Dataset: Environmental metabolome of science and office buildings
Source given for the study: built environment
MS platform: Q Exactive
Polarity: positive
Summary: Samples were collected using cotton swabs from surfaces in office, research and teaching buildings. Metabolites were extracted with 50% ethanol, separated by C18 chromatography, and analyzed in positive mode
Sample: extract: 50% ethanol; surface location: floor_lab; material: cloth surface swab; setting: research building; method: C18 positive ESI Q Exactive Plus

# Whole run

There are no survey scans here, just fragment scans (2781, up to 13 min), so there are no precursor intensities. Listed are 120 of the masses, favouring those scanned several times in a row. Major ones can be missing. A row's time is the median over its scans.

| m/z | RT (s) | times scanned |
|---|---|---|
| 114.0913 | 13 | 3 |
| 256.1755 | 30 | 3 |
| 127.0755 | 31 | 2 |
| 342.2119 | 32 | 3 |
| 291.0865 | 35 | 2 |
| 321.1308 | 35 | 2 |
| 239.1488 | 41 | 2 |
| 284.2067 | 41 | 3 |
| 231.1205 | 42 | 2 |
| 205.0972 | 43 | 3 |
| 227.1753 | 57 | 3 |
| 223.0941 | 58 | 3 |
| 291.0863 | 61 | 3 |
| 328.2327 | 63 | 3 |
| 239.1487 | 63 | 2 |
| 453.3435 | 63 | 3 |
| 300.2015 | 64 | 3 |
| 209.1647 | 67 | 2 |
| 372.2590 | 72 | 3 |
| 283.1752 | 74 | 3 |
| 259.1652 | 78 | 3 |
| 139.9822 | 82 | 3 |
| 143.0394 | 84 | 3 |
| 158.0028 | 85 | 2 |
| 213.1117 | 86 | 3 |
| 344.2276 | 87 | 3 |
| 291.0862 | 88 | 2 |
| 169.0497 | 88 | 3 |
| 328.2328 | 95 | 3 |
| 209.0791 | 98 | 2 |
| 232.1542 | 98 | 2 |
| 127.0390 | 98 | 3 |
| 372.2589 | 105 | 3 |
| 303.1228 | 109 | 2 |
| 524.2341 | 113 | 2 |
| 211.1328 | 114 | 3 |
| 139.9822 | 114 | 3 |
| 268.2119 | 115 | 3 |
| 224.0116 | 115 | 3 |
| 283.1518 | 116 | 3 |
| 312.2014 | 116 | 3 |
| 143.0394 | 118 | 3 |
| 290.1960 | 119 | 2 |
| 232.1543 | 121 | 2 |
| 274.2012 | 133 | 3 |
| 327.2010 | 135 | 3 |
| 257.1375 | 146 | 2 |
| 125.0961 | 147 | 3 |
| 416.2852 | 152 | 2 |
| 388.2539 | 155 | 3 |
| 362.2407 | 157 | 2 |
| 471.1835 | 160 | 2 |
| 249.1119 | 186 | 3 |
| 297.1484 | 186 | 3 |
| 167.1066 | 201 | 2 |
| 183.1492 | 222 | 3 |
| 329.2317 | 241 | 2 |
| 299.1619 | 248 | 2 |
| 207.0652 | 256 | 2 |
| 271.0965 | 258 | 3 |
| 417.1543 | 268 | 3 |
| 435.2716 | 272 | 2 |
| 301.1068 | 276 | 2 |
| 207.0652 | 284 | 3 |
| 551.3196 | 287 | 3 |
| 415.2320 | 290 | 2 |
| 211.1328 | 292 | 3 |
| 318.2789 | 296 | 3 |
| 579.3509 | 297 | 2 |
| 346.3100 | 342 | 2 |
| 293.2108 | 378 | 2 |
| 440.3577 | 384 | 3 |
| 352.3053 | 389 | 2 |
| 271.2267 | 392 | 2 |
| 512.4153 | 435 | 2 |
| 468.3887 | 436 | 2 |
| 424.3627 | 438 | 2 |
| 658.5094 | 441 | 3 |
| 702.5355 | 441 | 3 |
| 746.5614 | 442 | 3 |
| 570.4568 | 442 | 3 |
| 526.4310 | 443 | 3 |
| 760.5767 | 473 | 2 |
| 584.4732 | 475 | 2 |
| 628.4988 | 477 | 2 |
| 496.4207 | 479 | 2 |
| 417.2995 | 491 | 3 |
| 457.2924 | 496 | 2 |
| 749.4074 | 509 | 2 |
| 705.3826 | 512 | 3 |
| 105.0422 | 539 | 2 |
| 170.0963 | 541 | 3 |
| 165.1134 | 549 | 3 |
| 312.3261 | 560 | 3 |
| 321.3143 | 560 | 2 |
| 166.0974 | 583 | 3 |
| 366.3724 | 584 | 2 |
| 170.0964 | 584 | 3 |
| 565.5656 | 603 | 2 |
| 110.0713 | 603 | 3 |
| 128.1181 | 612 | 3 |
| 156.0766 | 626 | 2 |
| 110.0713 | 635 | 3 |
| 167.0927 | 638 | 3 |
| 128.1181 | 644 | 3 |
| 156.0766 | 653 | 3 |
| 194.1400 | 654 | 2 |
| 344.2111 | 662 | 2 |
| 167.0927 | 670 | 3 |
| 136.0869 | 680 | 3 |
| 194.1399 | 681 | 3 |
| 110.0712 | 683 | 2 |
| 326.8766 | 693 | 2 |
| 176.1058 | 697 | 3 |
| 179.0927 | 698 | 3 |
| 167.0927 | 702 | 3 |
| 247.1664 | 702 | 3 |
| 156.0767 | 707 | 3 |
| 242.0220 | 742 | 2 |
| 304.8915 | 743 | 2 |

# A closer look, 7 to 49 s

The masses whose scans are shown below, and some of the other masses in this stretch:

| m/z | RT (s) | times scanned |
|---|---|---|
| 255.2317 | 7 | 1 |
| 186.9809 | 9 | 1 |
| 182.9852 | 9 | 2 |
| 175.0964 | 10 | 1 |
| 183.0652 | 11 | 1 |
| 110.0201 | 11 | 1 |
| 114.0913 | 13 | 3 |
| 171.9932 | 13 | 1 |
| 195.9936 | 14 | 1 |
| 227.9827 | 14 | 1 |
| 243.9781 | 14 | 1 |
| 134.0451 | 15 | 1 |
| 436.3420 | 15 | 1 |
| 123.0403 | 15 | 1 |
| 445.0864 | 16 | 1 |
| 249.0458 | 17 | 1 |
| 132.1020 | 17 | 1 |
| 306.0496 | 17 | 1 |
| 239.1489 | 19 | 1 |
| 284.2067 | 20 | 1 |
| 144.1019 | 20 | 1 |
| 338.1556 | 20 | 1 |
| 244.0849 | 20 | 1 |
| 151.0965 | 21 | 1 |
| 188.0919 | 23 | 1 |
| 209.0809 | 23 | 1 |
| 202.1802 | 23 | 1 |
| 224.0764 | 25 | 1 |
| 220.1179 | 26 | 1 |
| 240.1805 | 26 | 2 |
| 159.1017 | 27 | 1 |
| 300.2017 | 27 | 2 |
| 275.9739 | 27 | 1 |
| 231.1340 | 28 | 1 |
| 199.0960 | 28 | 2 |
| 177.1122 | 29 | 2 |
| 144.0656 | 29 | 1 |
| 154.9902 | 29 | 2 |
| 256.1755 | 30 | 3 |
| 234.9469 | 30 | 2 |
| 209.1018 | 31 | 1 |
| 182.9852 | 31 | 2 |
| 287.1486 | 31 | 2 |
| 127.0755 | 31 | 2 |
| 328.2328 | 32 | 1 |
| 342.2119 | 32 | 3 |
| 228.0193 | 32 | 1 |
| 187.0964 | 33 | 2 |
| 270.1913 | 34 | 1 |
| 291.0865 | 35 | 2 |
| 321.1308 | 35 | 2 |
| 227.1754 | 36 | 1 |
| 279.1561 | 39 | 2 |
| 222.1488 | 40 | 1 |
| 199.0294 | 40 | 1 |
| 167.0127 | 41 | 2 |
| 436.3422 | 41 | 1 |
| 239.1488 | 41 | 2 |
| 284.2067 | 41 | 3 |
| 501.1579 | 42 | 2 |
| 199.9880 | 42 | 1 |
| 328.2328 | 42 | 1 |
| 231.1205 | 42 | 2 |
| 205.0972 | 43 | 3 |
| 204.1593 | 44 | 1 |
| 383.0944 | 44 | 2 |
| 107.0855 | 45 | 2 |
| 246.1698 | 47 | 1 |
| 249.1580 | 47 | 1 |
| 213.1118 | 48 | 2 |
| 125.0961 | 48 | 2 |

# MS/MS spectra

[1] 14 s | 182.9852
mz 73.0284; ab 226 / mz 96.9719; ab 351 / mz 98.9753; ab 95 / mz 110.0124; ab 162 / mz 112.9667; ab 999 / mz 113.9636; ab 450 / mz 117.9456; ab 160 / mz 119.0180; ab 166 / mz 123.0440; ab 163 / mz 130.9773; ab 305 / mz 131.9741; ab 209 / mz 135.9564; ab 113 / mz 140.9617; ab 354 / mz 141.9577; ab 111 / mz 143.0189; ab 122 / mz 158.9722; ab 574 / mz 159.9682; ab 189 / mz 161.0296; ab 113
Reads as inorganic or metal-containing ion.

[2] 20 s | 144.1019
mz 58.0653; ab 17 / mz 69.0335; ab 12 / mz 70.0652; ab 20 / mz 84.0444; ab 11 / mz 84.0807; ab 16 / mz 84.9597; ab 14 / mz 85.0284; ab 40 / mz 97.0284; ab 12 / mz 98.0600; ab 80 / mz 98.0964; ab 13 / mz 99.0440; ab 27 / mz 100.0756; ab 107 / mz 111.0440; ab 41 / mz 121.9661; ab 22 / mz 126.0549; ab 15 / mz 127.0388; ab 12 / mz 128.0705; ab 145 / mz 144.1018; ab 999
Composition C7H14NO2+; not identified further.
Fragment ions:
  58.0653 = C3H8N+ (loss of C4H6O2)
  69.0335 = C4H5O+ (loss of C3H9NO)
  70.0652 = C4H8N+ (loss of C3H6O2)
  84.0444 = C4H6NO+ (loss of C3H8O)
  84.0807 = C5H10N+ (loss of C2H4O2)
  85.0284 = C4H5O2+ (loss of C3H9N)
  98.0600 = C5H8NO+ (loss of C2H6O)
  98.0964 = C6H12N+ (loss of CH2O2)
  99.0440 = C5H7O2+ (loss of C2H7N)
  100.0756 = C5H10NO+ (loss of C2H4O)
  128.0705 = C6H10NO2+ (loss of CH4)
  144.1018 = C7H14NO2+ (precursor)

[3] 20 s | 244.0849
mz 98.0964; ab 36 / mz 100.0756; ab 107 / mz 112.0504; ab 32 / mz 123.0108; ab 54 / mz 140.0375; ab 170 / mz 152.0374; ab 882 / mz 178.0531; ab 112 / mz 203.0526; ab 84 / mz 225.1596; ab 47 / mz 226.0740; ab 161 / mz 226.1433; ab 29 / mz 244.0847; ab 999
Ion C7H18NO6S+, likely [M+H]+ of C7H17NO6S; structure open. Class: Organic sulfonic acids and derivatives.
Fragment ions:
  98.0964 = C6H12N+
  100.0756 = C5H10NO+
  123.0108 = C3H7O3S+
  140.0375 = C3H10NO3S+
  152.0374 = C4H10NO3S+ (loss of C3H8O3)
  178.0531 = C6H12NO3S+
  226.0740 = C7H16NO5S+ (loss of H2O)
  244.0847 = C7H18NO6S+ (precursor)
Ranked candidates for C7H17NO6S [M+H]+:
  N-[tris(hydroxymethyl)methyl]-3-aminopropanesulfonic acid, O=S(=O)(O)CCCNC(CO)(CO)CO: 0.52
  O=S(=O)(O)CCCNC(O)C(CO)CO: 0.04
  not listed: 0.44

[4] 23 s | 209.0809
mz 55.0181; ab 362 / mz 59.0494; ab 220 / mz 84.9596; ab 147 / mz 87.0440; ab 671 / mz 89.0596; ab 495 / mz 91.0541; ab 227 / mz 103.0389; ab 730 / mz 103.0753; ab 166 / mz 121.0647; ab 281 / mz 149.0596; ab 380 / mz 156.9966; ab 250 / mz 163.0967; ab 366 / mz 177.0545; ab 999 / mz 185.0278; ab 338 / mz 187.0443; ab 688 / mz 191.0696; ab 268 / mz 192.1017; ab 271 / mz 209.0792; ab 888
Losses from the precursor: H2O to 191.0696, CH4O to 177.0545, C2H4O2 to 149.0596. Low-mass fragments fit 121.0647 C8H9O+, 103.0753 C5H11O2+, 103.0389 C4H7O3+, 91.0541 C7H7+, 89.0596 C4H9O2+, 87.0440 C4H7O2+, 59.0494 C3H7O+, 55.0181 C3H3O+. Often a marker: 91.0541 (benzyl or tropylium), 89.0596 (polyethylene glycol unit); isomers are possible.

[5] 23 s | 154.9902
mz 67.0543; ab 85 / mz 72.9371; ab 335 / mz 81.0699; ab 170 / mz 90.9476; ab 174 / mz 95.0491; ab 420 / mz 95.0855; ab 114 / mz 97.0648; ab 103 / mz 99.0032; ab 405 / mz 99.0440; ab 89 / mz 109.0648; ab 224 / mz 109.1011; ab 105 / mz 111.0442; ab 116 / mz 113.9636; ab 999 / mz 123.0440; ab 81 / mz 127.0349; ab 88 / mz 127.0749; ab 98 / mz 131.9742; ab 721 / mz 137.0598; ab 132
Likely iron adduct ion: FeC4H7N2O+.

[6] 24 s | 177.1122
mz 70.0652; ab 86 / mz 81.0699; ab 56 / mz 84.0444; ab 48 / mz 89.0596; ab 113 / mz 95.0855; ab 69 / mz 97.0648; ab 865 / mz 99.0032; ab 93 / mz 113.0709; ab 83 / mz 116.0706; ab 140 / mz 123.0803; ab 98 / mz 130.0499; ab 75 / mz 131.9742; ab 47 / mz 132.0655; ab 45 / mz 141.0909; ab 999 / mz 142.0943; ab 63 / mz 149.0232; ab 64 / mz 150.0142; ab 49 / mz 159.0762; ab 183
Ion C8H17O4+, likely [M+H]+ of C8H16O4; structure open.
Fragment ions:
  81.0699 = C6H9+
  89.0596 = C4H9O2+ (loss of C4H8O2)
  95.0855 = C7H11+
  97.0648 = C6H9O+
  123.0803 = C8H11O+ (loss of 3 H2O)
  141.0909 = C8H13O2+ (loss of 2 H2O)
Ranked candidates for C8H16O4 [M+H]+:
  2,3,5,6-tetramethyl-1,4-dioxane-2,5-diol, CC1OC(C)(O)C(C)OC1(C)O: 0.14
  2-(hydroxymethyl)-2,4,5-trimethyloxolane-3,4-diol, CC1OC(C)(CO)C(O)C1(C)O: 0.04
  not listed: 0.82

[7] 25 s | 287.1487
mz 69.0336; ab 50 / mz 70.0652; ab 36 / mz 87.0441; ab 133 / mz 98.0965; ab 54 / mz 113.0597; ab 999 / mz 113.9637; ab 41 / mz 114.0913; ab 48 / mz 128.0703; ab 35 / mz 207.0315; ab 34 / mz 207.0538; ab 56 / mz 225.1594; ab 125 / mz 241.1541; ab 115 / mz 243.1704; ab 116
Ion C14H23O6+, likely [M+H]+ of C14H22O6; structure open.
Fragment ions:
  69.0336 = C4H5O+
  87.0441 = C4H7O2+
  113.0597 = C6H9O2+
Ranked candidates for C14H22O6 [M+H]+:
  C=C(C)C(=O)OCCOCCOCCOC(=O)C(=C)C: 0.44
  not listed: 0.56

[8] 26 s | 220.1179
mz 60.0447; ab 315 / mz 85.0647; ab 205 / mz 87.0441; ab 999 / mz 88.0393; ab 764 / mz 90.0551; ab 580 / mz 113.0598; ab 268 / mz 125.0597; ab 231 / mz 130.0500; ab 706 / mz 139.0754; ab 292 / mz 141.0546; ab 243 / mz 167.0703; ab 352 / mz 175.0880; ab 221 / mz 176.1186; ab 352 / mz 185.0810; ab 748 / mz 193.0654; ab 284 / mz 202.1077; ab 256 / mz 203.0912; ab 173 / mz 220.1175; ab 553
Ion C9H18NO5+, likely [M+H]+ of C9H17NO5; structure open.
Fragment ions:
  60.0447 = C2H6NO+
  85.0647 = C5H9O+
  87.0441 = C4H7O2+
  88.0393 = C3H6NO2+
  90.0551 = C3H8NO2+
  113.0598 = C6H9O2+
  125.0597 = C7H9O2+
  130.0500 = C5H8NO3+ (loss of C4H10O2)
  139.0754 = C8H11O2+
  141.0546 = C7H9O3+
  167.0703 = C9H11O3+ (loss of 2 H2O + NH3)
  185.0810 = C9H13O4+ (loss of H2O + NH3)
  202.1077 = C9H16NO4+ (loss of H2O)
  203.0912 = C9H15O5+ (loss of NH3)
  220.1175 = C9H18NO5+ (precursor)

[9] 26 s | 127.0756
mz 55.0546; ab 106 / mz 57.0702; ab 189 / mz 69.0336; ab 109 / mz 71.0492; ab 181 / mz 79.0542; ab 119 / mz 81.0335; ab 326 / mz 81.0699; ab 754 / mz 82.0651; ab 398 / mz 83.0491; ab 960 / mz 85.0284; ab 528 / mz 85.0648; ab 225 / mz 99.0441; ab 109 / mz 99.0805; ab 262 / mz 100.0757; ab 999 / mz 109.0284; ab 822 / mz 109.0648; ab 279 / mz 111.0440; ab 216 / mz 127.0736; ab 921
Ion C7H11O2+, likely [M+H]+ of C7H10O2; structure open.
Fragment ions:
  55.0546 = C4H7+ (loss of C3H4O2)
  57.0702 = C4H9+ (loss of C3H2O2)
  69.0336 = C4H5O+ (loss of C3H6O)
  71.0492 = C4H7O+ (loss of C3H4O)
  79.0542 = C6H7+ (loss of CH4O2)
  81.0335 = C5H5O+ (loss of C2H6O)
  81.0699 = C6H9+ (loss of CH2O2)
  83.0491 = C5H7O+ (loss of C2H4O)
  85.0284 = C4H5O2+ (loss of C3H6)
  85.0648 = C5H9O+ (loss of C2H2O)
  99.0441 = C5H7O2+ (loss of C2H4)
  99.0805 = C6H11O+ (loss of CO)
  109.0648 = C7H9O+ (loss of H2O)
  111.0440 = C6H7O2+ (loss of CH4)

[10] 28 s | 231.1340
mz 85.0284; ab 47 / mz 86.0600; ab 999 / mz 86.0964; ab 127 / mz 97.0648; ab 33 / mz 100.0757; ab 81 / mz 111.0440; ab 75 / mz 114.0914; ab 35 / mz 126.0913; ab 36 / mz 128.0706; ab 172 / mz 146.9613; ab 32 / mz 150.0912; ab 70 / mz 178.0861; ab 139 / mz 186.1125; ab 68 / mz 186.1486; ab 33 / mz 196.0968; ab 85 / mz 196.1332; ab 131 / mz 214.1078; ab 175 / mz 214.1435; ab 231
Ion C10H19N2O4+, likely [M+H]+ of C10H18N2O4; structure open.
Fragment ions:
  85.0284 = C4H5O2+
  86.0600 = C4H8NO+
  86.0964 = C5H12N+
  100.0757 = C5H10NO+
  111.0440 = C6H7O2+
  128.0706 = C6H10NO2+
  150.0912 = C9H12NO+
  178.0861 = C10H12NO2+ (loss of 2 H2O + NH3)
  186.1125 = C9H16NO3+ (loss of CH3NO)
  196.0968 = C10H14NO3+ (loss of H2O + NH3)
  214.1078 = C10H16NO4+ (loss of NH3)

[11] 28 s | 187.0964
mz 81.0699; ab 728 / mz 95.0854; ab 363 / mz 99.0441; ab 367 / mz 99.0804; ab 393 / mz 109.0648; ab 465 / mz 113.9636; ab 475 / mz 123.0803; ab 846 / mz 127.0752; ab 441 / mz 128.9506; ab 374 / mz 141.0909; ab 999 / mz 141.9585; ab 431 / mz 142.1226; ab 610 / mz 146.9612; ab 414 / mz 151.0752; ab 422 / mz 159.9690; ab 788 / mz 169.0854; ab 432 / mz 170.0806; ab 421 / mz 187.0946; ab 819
Losses from the precursor: H2O to 169.0854, CH2O2 to 141.0909, C2H4O2 to 127.0752, CH2O2 + H2O to 123.0803. Low-mass fragments fit 141.0909 C8H13O2+, 127.0752 C7H11O2+, 123.0803 C8H11O+, 109.0648 C7H9O+, 99.0804 C6H11O+, 99.0441 C5H7O2+, 95.0854 C7H11+, 81.0699 C6H9+.

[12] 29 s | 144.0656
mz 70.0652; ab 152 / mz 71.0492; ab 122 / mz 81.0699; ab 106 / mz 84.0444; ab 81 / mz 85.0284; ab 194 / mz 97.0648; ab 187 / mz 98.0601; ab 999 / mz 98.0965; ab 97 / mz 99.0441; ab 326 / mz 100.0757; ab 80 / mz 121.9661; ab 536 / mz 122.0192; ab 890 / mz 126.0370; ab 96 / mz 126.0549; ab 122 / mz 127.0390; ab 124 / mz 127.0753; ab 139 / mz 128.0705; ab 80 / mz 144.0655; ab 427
Composition C6H10NO3+; not identified further.
Fragment ions:
  70.0652 = C4H8N+ (loss of C2H2O3)
  71.0492 = C4H7O+ (loss of C2H3NO2)
  84.0444 = C4H6NO+ (loss of C2H4O2)
  85.0284 = C4H5O2+ (loss of C2H5NO)
  98.0601 = C5H8NO+ (loss of CH2O2)
  99.0441 = C5H7O2+ (loss of CH3NO)
  100.0757 = C5H10NO+ (loss of CO2)
  126.0549 = C6H8NO2+ (loss of H2O)
  127.0390 = C6H7O3+ (loss of NH3)
  144.0655 = C6H10NO3+ (precursor)

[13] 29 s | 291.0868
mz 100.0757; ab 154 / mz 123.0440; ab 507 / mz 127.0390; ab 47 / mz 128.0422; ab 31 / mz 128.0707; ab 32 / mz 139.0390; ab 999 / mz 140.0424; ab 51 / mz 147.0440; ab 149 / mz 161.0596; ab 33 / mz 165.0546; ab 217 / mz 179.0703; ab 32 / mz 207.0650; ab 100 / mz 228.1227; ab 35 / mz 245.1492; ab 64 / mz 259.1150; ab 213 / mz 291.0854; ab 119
[M+H]+ of C15H14O6, probably epicatechin, Oc1cc(O)c2c(c1)OC(c1ccc(O)c(O)c1)C(O)C2.
Fragment ions:
  123.0440 = C7H7O2+
  127.0390 = C6H7O3+
  139.0390 = C7H7O3+
  147.0440 = C9H7O2+
  165.0546 = C9H9O3+
  207.0650 = C11H11O4+ (loss of C4H4O2)
  291.0854 = C15H15O6+ (precursor)
Ranked candidates for C15H14O6 [M+H]+:
  epicatechin, Oc1cc(O)c2c(c1)OC(c1ccc(O)c(O)c1)C(O)C2: 0.81
  not listed: 0.19

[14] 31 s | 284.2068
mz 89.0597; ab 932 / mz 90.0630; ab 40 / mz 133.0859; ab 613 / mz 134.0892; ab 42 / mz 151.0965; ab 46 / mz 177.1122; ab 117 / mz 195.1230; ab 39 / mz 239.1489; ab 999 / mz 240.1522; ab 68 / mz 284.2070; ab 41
Tentatively 3,6,9,12,15-Pentaoxaheptadecan-1-ol, CCOCCOCCOCCOCCOCCO (C12H26O6, [M+NH4]+).
Fragment ions:
  89.0597 = C4H9O2+
  133.0859 = C6H13O3+
  151.0965 = C6H15O4+
  239.1489 = C10H23O6+ (loss of C2H7N)
  284.2070 = C12H30NO6+ (precursor)
Ranked candidates for C12H26O6 [M+NH4]+:
  3,6,9,12,15-Pentaoxaheptadecan-1-ol, CCOCCOCCOCCOCCOCCO: 0.55
  not listed: 0.45

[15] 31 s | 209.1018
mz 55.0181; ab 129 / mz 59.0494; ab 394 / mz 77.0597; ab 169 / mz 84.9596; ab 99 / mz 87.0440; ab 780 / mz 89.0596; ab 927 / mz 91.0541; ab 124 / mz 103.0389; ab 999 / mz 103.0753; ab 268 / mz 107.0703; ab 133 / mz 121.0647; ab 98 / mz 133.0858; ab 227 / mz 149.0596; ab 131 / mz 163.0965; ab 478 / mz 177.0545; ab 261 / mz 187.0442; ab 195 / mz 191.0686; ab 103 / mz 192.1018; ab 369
Composition C8H17O6+; not identified further.
Fragment ions:
  55.0181 = C3H3O+
  59.0494 = C3H7O+
  77.0597 = C3H9O2+
  87.0440 = C4H7O2+
  89.0596 = C4H9O2+
  91.0541 = C7H7+
  103.0389 = C4H7O3+
  103.0753 = C5H11O2+
  107.0703 = C4H11O3+
  133.0858 = C6H13O3+ (loss of C2H4O3)
  163.0965 = C7H15O4+ (loss of CH2O2)

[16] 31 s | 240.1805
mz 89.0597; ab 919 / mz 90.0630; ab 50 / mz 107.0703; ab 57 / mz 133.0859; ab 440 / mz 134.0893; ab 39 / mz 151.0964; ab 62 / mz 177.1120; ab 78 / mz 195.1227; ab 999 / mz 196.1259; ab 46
[M+NH4]+ of C10H22O5, probably 3,6,9,12-Tetraoxatetradecan-1-ol, CCOCCOCCOCCOCCO. Class: Organooxygen compounds.
Fragment ions:
  89.0597 = C4H9O2+
  107.0703 = C4H11O3+ from *OCCOCCO
  151.0964 = C6H15O4+ from *OCCOCCOCCO
  177.1120 = C8H17O4+
  195.1227 = C8H19O5+ (loss of C2H7N)
Ranked candidates for C10H22O5 [M+NH4]+:
  3,6,9,12-Tetraoxatetradecan-1-ol, CCOCCOCCOCCOCCO: 0.73
  not listed: 0.27

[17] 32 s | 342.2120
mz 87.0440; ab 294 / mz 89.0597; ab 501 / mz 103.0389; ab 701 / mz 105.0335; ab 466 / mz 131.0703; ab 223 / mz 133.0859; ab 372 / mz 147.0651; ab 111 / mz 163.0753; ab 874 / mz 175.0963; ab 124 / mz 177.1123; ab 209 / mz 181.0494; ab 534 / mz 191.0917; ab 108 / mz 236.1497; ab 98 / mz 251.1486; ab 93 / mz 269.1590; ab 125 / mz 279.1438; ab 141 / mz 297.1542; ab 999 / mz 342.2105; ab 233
Ion C14H32NO8+, likely [M+NH4]+ of C14H28O8; structure open.
Fragment ions:
  87.0440 = C4H7O2+
  89.0597 = C4H9O2+
  103.0389 = C4H7O3+
  105.0335 = C7H5O+
  131.0703 = C6H11O3+
  133.0859 = C6H13O3+
  147.0651 = C6H11O4+
  163.0753 = C10H11O2+
  175.0963 = C8H15O4+
  177.1123 = C8H17O4+
  181.0494 = C9H9O4+
  236.1497 = C10H22NO5+
  251.1486 = C11H23O6+ (loss of C3H9NO2)
  269.1590 = C11H25O7+ (loss of C3H7NO)
  279.1438 = C12H23O7+
  297.1542 = C12H25O8+ (loss of C2H7N)
  342.2105 = C14H32NO8+ (precursor)
Ranked candidates for C14H28O8 [M+NH4]+:
  CCOC(=O)COCCOCCOCCOCCOCCO: 0.12
  not listed: 0.88

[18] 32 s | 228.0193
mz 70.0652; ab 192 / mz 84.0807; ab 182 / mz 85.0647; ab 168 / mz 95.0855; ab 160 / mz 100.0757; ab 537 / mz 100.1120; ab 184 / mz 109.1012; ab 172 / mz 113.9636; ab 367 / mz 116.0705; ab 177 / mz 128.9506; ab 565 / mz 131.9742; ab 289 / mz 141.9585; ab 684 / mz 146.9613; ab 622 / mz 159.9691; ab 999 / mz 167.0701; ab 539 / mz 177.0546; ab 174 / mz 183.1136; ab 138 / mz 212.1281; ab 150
Likely iron adduct ion: FeC7H12N2O3+.

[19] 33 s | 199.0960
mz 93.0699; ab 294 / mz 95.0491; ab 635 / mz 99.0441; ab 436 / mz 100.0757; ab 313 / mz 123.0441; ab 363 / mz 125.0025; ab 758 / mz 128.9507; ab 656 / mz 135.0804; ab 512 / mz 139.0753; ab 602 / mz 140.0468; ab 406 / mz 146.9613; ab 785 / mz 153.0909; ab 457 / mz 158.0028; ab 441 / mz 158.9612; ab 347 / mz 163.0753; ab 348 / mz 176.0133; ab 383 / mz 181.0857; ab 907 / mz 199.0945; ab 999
Losses from the precursor: H2O to 181.0857, CH2O2 to 153.0909, C2H4O2 to 139.0753, CH2O2 + H2O to 135.0804. Low-mass fragments fit 153.0909 C9H13O2+, 139.0753 C8H11O2+, 135.0804 C9H11O+, 123.0441 C7H7O2+, 99.0441 C5H7O2+, 95.0491 C6H7O+, 93.0699 C7H9+.

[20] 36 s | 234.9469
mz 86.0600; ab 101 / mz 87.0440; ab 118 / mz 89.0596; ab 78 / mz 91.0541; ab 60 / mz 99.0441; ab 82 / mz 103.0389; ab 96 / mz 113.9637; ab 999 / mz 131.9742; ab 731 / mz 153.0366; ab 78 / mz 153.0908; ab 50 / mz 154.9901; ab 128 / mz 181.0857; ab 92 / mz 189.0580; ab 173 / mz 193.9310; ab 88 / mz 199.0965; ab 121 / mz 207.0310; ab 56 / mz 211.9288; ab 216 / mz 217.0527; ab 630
Likely iron adduct ion: FeC4H7N2O4S+.

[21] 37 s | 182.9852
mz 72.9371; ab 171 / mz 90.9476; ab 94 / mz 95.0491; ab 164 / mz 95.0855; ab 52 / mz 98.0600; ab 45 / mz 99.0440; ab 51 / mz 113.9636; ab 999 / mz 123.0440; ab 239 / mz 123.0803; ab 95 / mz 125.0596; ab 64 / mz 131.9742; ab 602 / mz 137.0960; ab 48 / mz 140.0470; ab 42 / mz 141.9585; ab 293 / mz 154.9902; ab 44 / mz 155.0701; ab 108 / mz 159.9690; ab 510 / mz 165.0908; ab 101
Likely iron adduct ion: FeC5H7N2O2+. A better scan would help confirm this.

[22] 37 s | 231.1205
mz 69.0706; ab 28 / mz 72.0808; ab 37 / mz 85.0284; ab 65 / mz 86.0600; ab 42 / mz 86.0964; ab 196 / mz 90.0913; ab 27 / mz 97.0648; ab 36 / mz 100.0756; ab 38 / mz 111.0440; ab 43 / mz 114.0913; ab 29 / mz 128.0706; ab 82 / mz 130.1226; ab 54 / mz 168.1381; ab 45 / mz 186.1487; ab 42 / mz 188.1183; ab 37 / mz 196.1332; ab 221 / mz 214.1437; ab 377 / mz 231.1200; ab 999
Low-mass fragments fit 114.0913 C6H12NO+, 100.0756 C5H10NO+, 90.0913 C4H12NO+, 86.0964 C5H12N+, 86.0600 C4H8NO+, 72.0808 C4H10N+. Often a marker: 86.0964 (leucine or isoleucine immonium); isomers are possible.

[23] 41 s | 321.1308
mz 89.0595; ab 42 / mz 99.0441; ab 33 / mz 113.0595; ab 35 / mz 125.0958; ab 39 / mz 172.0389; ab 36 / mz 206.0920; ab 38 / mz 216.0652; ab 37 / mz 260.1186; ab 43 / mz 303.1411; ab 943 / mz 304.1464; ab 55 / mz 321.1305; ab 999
Tentative composition C15H22NaO6+. A better scan would help confirm this.

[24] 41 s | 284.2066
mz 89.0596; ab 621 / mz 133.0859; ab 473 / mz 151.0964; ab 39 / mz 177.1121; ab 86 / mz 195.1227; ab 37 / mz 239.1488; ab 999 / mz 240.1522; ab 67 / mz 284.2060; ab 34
Tentatively 3,6,9,12,15-Pentaoxaheptadecan-1-ol, CCOCCOCCOCCOCCOCCO (C12H26O6, [M+NH4]+). Class: Organooxygen compounds.
Fragment ions:
  89.0596 = C4H9O2+
  133.0859 = C6H13O3+
  239.1488 = C10H23O6+ (loss of C2H7N)
  284.2060 = C12H30NO6+ (precursor)
Ranked candidates for C12H26O6 [M+NH4]+:
  3,6,9,12,15-Pentaoxaheptadecan-1-ol, CCOCCOCCOCCOCCOCCO: 0.55
  not listed: 0.45

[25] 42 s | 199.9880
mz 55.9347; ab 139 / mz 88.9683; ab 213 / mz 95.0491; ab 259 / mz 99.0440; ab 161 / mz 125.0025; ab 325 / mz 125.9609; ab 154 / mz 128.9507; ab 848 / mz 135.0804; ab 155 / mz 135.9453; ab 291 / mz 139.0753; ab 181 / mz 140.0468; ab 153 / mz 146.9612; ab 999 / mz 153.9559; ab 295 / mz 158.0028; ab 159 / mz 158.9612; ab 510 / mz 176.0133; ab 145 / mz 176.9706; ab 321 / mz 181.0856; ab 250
Likely iron adduct ion: FeC5H8N2O3+.

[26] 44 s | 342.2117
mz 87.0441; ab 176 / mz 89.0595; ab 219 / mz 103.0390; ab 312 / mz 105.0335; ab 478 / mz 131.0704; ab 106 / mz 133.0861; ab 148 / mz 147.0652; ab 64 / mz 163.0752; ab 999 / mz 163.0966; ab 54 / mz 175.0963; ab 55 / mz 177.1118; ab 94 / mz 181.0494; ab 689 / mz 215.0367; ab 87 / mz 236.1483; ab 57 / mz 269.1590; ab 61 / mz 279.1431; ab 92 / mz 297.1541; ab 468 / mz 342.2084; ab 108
Ion C14H32NO8+, likely [M+NH4]+ of C14H28O8; structure open.
Fragment ions:
  87.0441 = C4H7O2+
  89.0595 = C4H9O2+
  103.0390 = C4H7O3+
  105.0335 = C7H5O+
  131.0704 = C6H11O3+
  133.0861 = C6H13O3+
  147.0652 = C6H11O4+
  163.0752 = C10H11O2+
  163.0966 = C7H15O4+
  175.0963 = C8H15O4+
  177.1118 = C8H17O4+
  181.0494 = C9H9O4+
  236.1483 = C10H22NO5+
  269.1590 = C11H25O7+ (loss of C3H7NO)
  279.1431 = C12H23O7+
  297.1541 = C12H25O8+ (loss of C2H7N)
  342.2084 = C14H32NO8+ (precursor)
Ranked candidates for C14H28O8 [M+NH4]+:
  CCOC(=O)COCCOCCOCCOCCOCCO: 0.12
  not listed: 0.88

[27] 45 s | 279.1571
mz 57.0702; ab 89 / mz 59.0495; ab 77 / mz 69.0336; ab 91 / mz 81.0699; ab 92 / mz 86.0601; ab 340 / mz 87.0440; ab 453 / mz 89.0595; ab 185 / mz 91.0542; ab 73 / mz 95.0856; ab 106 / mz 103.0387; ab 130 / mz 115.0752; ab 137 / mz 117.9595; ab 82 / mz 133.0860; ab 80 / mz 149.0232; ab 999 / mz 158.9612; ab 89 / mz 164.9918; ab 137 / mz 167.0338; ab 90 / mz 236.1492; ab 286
Low-mass fragments fit 133.0860 C6H13O3+, 115.0752 C6H11O2+, 103.0387 C4H7O3+, 95.0856 C7H11+, 91.0542 C7H7+, 89.0595 C4H9O2+, 87.0440 C4H7O2+, 86.0601 C4H8NO+, 81.0699 C6H9+, 69.0336 C4H5O+, 59.0495 C3H7O+, 57.0702 C4H9+. Often a marker: 89.0595 (polyethylene glycol unit); isomers are possible.

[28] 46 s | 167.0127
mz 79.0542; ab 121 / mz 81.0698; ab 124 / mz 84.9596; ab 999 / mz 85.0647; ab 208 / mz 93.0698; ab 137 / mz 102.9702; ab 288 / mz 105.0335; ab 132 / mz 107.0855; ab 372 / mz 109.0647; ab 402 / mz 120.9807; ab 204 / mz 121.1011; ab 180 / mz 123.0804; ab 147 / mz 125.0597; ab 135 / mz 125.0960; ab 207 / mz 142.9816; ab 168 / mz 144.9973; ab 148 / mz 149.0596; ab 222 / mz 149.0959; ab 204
Reads as inorganic or metal-containing ion. A better scan would help confirm this.

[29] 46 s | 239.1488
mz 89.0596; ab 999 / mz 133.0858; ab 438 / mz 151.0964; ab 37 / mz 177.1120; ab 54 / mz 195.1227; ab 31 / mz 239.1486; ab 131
[M+H]+ of C10H22O6, probably pentaethylene glycol, OCCOCCOCCOCCOCCO.
Fragment ions:
  89.0596 = C4H9O2+ from *CCOCCO
  133.0858 = C6H13O3+ from *CCOCCOCCO
  177.1120 = C8H17O4+ from *CCOCCOCCOCCO
  239.1486 = C10H23O6+ (precursor)
Ranked candidates for C10H22O6 [M+H]+:
  pentaethylene glycol, OCCOCCOCCOCCOCCO: 0.90
  not listed: 0.10

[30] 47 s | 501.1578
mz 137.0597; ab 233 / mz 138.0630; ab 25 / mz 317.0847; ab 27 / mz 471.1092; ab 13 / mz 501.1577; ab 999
Tentatively Kelampayoside A, COc1cc(OC2OC(COC3OCC(O)(CO)C3O)C(O)C(O)C2O)cc(OC)c1OC or a related isomer (C20H30O13, [M+Na]+).
Fragment ions:
  137.0597 = C8H9O2+
  317.0847 = C11H18NaO9+
  501.1577 = C20H30NaO13+ (precursor)
Ranked candidates for C20H30O13 [M+Na]+:
  Kelampayoside A, COc1cc(OC2OC(COC3OCC(O)(CO)C3O)C(O)C(O)C2O)cc(OC)c1OC: 0.10
  COc1cc(OC2OC(COC3OCC(O)C(O)C3O)C(O)C(O)C2O)cc(OC)c1OC: 0.05
  not listed: 0.85

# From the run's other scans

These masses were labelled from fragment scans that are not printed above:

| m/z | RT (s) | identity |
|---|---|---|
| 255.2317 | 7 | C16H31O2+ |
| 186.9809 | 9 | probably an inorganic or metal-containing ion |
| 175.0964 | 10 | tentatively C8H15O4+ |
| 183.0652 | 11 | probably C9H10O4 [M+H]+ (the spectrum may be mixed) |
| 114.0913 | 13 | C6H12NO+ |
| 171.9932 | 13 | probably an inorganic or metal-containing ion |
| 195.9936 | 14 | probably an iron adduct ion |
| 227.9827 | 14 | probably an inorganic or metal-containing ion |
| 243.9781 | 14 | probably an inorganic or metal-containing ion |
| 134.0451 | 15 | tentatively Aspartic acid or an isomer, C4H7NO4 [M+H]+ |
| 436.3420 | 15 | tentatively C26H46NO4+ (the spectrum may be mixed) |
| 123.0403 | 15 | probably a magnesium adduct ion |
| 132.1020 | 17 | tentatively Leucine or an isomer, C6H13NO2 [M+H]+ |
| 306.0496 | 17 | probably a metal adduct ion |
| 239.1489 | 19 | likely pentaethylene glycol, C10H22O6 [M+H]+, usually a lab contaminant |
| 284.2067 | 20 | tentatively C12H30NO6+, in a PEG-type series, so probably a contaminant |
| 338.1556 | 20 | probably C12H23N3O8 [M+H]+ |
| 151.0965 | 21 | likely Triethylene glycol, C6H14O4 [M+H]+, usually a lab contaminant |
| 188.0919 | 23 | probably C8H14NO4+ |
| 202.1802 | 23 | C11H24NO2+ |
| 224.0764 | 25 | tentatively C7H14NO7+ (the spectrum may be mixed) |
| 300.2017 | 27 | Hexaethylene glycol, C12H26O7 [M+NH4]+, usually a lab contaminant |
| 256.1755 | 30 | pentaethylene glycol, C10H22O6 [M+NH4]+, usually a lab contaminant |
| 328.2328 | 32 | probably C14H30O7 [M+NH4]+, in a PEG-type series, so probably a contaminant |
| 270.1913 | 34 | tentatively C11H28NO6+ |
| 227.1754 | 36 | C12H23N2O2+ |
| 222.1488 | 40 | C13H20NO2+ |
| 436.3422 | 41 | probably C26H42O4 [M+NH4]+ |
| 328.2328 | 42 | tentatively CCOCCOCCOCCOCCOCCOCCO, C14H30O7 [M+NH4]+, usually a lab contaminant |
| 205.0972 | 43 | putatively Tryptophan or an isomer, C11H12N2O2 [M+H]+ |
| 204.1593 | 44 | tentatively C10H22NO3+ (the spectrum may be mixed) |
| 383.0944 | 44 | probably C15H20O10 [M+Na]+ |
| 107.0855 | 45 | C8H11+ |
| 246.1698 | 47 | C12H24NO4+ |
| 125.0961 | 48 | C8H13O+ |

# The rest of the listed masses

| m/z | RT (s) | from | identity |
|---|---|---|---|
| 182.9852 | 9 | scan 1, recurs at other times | probably an inorganic or metal-containing ion (perhaps background, or a peak's tail) |
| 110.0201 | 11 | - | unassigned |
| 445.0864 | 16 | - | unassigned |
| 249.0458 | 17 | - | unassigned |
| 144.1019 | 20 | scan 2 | C7H14NO2+ |
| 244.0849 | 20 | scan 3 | probably C7H17NO6S [M+H]+ |
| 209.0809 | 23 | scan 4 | unassigned |
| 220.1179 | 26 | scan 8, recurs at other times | probably C9H17NO5 [M+H]+ (perhaps background, or a peak's tail) |
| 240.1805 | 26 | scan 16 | likely 3,6,9,12-Tetraoxatetradecan-1-ol, C10H22O5 [M+NH4]+, usually a lab contaminant |
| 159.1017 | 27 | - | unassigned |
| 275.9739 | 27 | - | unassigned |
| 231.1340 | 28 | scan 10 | probably C10H18N2O4 [M+H]+ |
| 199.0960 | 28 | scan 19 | unassigned |
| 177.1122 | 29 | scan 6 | probably C8H16O4 [M+H]+ |
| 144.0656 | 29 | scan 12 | C6H10NO3+ |
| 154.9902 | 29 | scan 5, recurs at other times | probably an iron adduct ion (perhaps background, or a peak's tail) |
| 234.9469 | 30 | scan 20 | probably an iron adduct ion |
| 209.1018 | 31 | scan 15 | C8H17O6+ |
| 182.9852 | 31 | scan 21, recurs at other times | probably an iron adduct ion (perhaps background, or a peak's tail) |
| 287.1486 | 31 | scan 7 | probably C14H22O6 [M+H]+ |
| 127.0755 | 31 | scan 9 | probably C7H10O2 [M+H]+ |
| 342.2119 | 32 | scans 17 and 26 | probably C14H28O8 [M+NH4]+ |
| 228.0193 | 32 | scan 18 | probably an iron adduct ion |
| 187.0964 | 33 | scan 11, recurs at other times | unassigned (perhaps background, or a peak's tail) |
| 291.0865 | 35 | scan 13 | likely epicatechin, C15H14O6 [M+H]+ |
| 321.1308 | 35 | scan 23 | tentatively C15H22NaO6+ |
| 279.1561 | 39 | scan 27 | unassigned |
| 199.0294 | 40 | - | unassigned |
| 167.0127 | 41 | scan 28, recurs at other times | probably an inorganic or metal-containing ion (perhaps background, or a peak's tail) |
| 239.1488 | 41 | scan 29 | likely pentaethylene glycol, C10H22O6 [M+H]+, usually a lab contaminant |
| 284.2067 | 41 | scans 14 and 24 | tentatively 3,6,9,12,15-Pentaoxaheptadecan-1-ol, C12H26O6 [M+NH4]+, usually a lab contaminant |
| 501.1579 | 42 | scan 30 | tentatively Kelampayoside A or an isomer, C20H30O13 [M+Na]+ |
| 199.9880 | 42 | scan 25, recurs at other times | probably an iron adduct ion (perhaps background, or a peak's tail) |
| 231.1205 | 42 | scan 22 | unassigned |
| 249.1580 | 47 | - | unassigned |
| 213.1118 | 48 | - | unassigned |